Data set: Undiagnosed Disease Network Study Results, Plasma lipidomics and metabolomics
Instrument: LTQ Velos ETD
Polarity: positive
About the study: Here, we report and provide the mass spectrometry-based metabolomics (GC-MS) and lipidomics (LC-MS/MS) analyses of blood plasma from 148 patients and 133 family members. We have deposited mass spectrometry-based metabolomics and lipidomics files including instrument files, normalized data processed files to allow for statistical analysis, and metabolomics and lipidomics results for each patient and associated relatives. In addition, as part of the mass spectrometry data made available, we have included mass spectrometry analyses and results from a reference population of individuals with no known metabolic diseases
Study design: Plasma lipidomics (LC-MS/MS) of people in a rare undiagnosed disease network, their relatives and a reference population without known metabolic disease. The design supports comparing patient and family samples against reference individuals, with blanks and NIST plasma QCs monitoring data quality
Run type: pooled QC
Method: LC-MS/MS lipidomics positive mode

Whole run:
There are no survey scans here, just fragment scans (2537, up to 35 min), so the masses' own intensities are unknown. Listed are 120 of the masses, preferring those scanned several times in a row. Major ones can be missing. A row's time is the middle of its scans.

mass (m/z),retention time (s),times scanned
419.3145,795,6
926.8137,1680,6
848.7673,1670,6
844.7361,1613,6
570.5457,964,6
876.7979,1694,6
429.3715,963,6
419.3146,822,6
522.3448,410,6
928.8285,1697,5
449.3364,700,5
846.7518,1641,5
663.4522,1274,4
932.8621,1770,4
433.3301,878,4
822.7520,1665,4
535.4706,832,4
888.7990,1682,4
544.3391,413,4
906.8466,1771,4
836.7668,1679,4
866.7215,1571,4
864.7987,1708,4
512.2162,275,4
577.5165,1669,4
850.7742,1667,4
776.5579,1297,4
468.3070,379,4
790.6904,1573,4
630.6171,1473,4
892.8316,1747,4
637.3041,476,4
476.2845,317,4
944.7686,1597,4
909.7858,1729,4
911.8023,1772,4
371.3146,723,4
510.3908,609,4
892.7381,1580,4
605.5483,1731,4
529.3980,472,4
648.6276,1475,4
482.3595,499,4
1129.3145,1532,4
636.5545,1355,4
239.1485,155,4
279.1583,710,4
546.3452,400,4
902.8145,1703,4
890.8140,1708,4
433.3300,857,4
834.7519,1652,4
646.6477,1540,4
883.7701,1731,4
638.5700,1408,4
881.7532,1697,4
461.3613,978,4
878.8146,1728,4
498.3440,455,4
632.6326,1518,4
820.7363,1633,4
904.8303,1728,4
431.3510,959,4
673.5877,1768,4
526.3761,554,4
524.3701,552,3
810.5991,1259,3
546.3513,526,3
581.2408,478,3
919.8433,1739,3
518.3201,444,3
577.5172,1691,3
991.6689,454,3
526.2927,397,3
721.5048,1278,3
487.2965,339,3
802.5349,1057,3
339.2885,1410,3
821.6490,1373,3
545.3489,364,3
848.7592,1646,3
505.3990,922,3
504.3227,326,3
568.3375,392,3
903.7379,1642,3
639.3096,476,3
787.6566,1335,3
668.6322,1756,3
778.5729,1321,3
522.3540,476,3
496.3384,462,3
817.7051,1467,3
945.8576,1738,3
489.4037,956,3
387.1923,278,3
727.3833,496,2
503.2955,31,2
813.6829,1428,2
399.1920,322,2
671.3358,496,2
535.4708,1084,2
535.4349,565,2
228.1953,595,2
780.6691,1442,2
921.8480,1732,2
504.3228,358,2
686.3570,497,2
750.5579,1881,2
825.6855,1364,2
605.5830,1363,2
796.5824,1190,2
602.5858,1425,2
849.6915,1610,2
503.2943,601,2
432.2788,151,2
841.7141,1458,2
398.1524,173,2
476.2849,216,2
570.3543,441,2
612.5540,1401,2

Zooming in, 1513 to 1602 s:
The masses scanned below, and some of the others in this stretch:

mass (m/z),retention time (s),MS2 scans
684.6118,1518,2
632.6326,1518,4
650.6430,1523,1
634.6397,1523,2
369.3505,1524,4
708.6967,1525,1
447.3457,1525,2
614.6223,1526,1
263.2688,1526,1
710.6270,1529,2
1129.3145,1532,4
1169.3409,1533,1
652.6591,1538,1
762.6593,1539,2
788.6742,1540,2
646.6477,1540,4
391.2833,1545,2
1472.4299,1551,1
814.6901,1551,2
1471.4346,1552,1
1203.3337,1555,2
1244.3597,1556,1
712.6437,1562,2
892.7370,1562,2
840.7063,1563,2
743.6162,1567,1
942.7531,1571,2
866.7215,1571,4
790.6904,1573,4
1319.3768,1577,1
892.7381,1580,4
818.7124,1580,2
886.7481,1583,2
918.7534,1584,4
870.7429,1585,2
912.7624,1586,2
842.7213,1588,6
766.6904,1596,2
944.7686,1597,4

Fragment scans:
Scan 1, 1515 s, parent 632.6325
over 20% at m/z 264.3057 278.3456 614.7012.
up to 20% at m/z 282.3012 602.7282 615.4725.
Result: Likely inorganic or metal-containing ion.

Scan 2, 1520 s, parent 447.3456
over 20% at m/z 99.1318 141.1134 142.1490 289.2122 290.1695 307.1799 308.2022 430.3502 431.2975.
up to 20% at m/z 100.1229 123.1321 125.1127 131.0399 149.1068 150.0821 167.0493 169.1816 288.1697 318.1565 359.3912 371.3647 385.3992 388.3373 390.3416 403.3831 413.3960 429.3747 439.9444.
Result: Best ion formula, uncertain: C28H47O4+. This scan alone may not settle the call. Some main peaks are unassigned, so the spectrum may be mixed.

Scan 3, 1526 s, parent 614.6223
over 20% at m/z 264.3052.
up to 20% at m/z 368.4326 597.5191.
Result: Best ion formula, uncertain: C42H80NO+. This ion alone may not settle the call. Some main peaks are unassigned, so the spectrum may be mixed.

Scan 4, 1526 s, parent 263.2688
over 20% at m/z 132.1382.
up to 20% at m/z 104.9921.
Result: Best ion formula, uncertain: C14H35N2O2+.
Peaks: 132.1382: C7H18NO+

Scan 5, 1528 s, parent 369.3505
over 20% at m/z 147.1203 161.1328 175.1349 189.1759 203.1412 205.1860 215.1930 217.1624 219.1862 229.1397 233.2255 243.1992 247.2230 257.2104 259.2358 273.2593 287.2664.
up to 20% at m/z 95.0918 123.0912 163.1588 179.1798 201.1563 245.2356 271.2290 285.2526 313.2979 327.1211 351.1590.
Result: Ion formula C27H45+; adduct and structure open. This scan alone may not settle the call. Some main peaks are unassigned, so the spectrum may be mixed.

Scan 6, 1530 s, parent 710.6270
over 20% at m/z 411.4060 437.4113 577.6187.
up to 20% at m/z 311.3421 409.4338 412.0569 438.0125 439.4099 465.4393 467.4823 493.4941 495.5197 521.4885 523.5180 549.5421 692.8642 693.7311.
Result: Ion formula C43H84NO6+; adduct and structure open. This scan alone may not settle the call.

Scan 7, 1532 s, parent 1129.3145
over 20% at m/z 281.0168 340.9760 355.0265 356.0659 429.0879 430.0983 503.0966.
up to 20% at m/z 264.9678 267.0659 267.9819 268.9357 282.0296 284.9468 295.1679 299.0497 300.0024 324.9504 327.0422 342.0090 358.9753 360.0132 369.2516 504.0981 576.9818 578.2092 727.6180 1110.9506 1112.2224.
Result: Likely siloxane background ion. This scan alone may not settle the call.

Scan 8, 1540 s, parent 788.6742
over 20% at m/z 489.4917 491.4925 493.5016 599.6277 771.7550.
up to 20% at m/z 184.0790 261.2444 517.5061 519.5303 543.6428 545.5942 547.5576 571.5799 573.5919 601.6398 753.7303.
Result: Best ion formula, uncertain: C49H90NO6+. This scan alone may not settle the call.

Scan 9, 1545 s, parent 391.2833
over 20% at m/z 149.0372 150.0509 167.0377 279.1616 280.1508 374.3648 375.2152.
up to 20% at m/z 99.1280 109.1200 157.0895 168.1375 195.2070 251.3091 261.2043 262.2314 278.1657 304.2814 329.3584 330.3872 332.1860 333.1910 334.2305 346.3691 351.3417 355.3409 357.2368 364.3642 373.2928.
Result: Best ion formula, uncertain: C24H39O4+.

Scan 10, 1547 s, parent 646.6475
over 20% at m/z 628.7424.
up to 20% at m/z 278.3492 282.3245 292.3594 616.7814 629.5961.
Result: Likely inorganic or metal-containing ion.

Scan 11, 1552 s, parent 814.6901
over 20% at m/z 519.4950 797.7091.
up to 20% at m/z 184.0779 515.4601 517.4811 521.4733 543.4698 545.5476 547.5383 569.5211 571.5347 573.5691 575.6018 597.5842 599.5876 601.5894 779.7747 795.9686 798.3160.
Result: Best ion formula, uncertain: C51H92NO6+.

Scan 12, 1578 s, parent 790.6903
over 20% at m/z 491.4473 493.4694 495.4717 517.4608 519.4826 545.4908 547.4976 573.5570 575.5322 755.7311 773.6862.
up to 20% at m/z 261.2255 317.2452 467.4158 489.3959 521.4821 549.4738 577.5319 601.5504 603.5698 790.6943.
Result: Ion formula C49H92NO6+; adduct and structure open. Class: Glycerolipids. This scan alone may not settle the call.
Peaks: 790.6943: C49H92NO6+ precursor; 773.6862: C49H91NO5+•; 603.5698: C40H75O3+; 573.5570: C39H73O2+; 547.4976: C35H65NO3+•; 545.4908: C36H65O3+; 517.4608: C34H61O3+; 491.4473: C32H59O3+

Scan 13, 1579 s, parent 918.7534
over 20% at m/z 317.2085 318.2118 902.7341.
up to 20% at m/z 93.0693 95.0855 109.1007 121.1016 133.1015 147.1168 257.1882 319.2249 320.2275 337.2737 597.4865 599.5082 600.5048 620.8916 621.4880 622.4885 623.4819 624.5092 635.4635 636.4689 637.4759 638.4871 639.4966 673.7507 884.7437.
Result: Ion formula C59H100NO6+; adduct and structure open.

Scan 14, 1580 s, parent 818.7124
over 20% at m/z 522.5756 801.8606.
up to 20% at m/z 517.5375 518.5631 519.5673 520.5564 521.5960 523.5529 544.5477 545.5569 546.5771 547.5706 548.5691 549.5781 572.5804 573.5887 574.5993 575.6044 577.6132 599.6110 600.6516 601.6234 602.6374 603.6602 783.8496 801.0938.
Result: Best ion formula, uncertain: C51H94NO6+. The selected precursor is its M+2 isotope peak.

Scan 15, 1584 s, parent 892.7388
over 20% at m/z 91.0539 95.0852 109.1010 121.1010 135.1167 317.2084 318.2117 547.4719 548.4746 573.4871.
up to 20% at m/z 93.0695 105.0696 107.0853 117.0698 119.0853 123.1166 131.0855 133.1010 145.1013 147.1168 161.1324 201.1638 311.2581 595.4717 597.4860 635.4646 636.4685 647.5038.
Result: Ion formula C57H98NO6+; adduct and structure open.
Peaks: 647.5038: C43H67O4+; 635.4646: C41H63O5+; 597.4860: C39H65O4+; 595.4717: C39H63O4+; 573.4871: C37H65O4+; 547.4719: C35H63O4+; 311.2581: C19H35O3+; 201.1638: C15H21+; 161.1324: C12H17+; 147.1168: C11H15+; 145.1013: C11H13+; 135.1167: C10H15+; 133.1010: C10H13+; 131.0855: C10H11+; 123.1166: C9H15+; 121.1010: C9H13+; 119.0853: C9H11+; 117.0698: C9H9+; 109.1010: C8H13+; 107.0853: C8H11+; 105.0696: C8H9+; 95.0852: C7H11+; 93.0695: C7H9+; 91.0539: C7H7+

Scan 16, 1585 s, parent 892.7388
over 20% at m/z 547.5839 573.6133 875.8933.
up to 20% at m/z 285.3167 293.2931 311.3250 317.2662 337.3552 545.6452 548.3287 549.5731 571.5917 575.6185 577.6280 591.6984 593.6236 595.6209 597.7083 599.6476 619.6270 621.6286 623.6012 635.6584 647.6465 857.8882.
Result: Best ion formula, uncertain: C57H98NO6+. This scan alone may not settle the call.

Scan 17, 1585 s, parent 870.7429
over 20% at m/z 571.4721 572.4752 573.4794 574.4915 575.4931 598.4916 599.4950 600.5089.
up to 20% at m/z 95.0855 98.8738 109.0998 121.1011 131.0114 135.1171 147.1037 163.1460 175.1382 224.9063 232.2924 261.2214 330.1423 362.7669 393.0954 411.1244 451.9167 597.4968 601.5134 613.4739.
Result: Best ion formula, uncertain: C55H98NO6+. The selected precursor is its M+2 isotope peak.

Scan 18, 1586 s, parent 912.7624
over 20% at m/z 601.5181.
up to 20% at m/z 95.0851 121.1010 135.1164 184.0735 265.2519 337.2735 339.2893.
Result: Best ion formula, uncertain: C57H102NO7+.
Peaks: 601.5181: C39H69O4+; 339.2893: C21H39O3+; 337.2735: C21H37O3+; 265.2519: C18H33O+; 135.1164: C10H15+; 121.1010: C9H13+; 95.0851: C7H11+

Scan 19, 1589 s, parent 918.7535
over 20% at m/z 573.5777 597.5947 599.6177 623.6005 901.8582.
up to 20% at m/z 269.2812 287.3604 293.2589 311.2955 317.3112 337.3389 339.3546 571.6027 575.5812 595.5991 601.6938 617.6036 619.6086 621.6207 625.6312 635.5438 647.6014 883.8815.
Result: Best ion formula, uncertain: C59H100NO6+.

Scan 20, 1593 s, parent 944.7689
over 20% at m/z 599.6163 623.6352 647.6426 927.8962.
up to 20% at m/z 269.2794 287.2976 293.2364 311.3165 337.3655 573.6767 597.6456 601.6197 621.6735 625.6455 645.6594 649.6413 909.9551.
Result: Ion formula C61H102NO6+; adduct and structure open. This scan alone may not settle the call.

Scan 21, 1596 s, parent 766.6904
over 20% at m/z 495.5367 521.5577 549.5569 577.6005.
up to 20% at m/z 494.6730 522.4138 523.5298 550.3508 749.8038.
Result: Best ion formula, uncertain: C47H92NO6+. This scan alone may not settle the call.

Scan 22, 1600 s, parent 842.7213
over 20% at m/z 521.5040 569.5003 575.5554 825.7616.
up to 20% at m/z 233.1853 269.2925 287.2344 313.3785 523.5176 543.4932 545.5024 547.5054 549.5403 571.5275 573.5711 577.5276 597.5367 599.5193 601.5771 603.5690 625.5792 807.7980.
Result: Best ion formula, uncertain: C53H96NO6+.

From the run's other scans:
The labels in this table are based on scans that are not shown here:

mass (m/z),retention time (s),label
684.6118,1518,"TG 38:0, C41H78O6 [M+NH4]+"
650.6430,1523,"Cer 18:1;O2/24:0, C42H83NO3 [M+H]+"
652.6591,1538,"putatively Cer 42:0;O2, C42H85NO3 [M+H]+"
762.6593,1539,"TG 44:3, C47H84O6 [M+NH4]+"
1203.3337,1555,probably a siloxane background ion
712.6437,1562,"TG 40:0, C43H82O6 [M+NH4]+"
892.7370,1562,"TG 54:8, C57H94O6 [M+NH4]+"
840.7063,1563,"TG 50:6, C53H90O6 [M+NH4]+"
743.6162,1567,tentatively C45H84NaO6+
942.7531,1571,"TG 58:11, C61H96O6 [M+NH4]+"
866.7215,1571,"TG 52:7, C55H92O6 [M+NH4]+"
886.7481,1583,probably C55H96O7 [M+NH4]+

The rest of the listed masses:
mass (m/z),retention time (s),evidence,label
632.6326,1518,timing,probably [M+H-H2O]+ of the molecule that gives 650.6430 (Cer 18:1;O2/24:0)
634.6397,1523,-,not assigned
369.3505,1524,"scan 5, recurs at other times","probably C27H45+ (the spectrum may be mixed) (perhaps background, or a peak's tail)"
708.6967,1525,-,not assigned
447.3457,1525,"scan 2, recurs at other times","tentatively C28H47O4+ (the spectrum may be mixed) (perhaps background, or a peak's tail)"
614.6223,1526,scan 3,tentatively C42H80NO+ (the spectrum may be mixed)
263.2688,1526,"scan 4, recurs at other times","tentatively C14H35N2O2+ (perhaps background, or a peak's tail)"
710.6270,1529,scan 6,probably C43H84NO6+
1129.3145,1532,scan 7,probably a siloxane background ion
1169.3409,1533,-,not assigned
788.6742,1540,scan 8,tentatively C49H90NO6+
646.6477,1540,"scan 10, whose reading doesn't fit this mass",not assigned
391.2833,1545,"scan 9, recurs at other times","tentatively C24H39O4+ (perhaps background, or a peak's tail)"
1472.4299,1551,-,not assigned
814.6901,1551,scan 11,tentatively C51H92NO6+
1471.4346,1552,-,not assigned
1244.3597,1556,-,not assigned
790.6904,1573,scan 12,probably C49H92NO6+
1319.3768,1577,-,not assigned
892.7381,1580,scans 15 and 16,C57H98NO6+
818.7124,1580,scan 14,perhaps an isotope peak of C51H94NO6+
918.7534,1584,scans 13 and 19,probably C59H100NO6+
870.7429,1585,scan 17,perhaps an isotope peak of C55H98NO6+
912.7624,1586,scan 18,tentatively C57H102NO7+
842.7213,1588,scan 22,tentatively C53H96NO6+
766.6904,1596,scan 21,tentatively C47H92NO6+
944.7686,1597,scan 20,probably C61H102NO6+

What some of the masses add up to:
- At 1523 s, 2 masses probably come from one molecule, Cer 18:1;O2/24:0 (C42H83NO3): 650.6430 [M+H]+ and 632.6326 [M+H-H2O]+.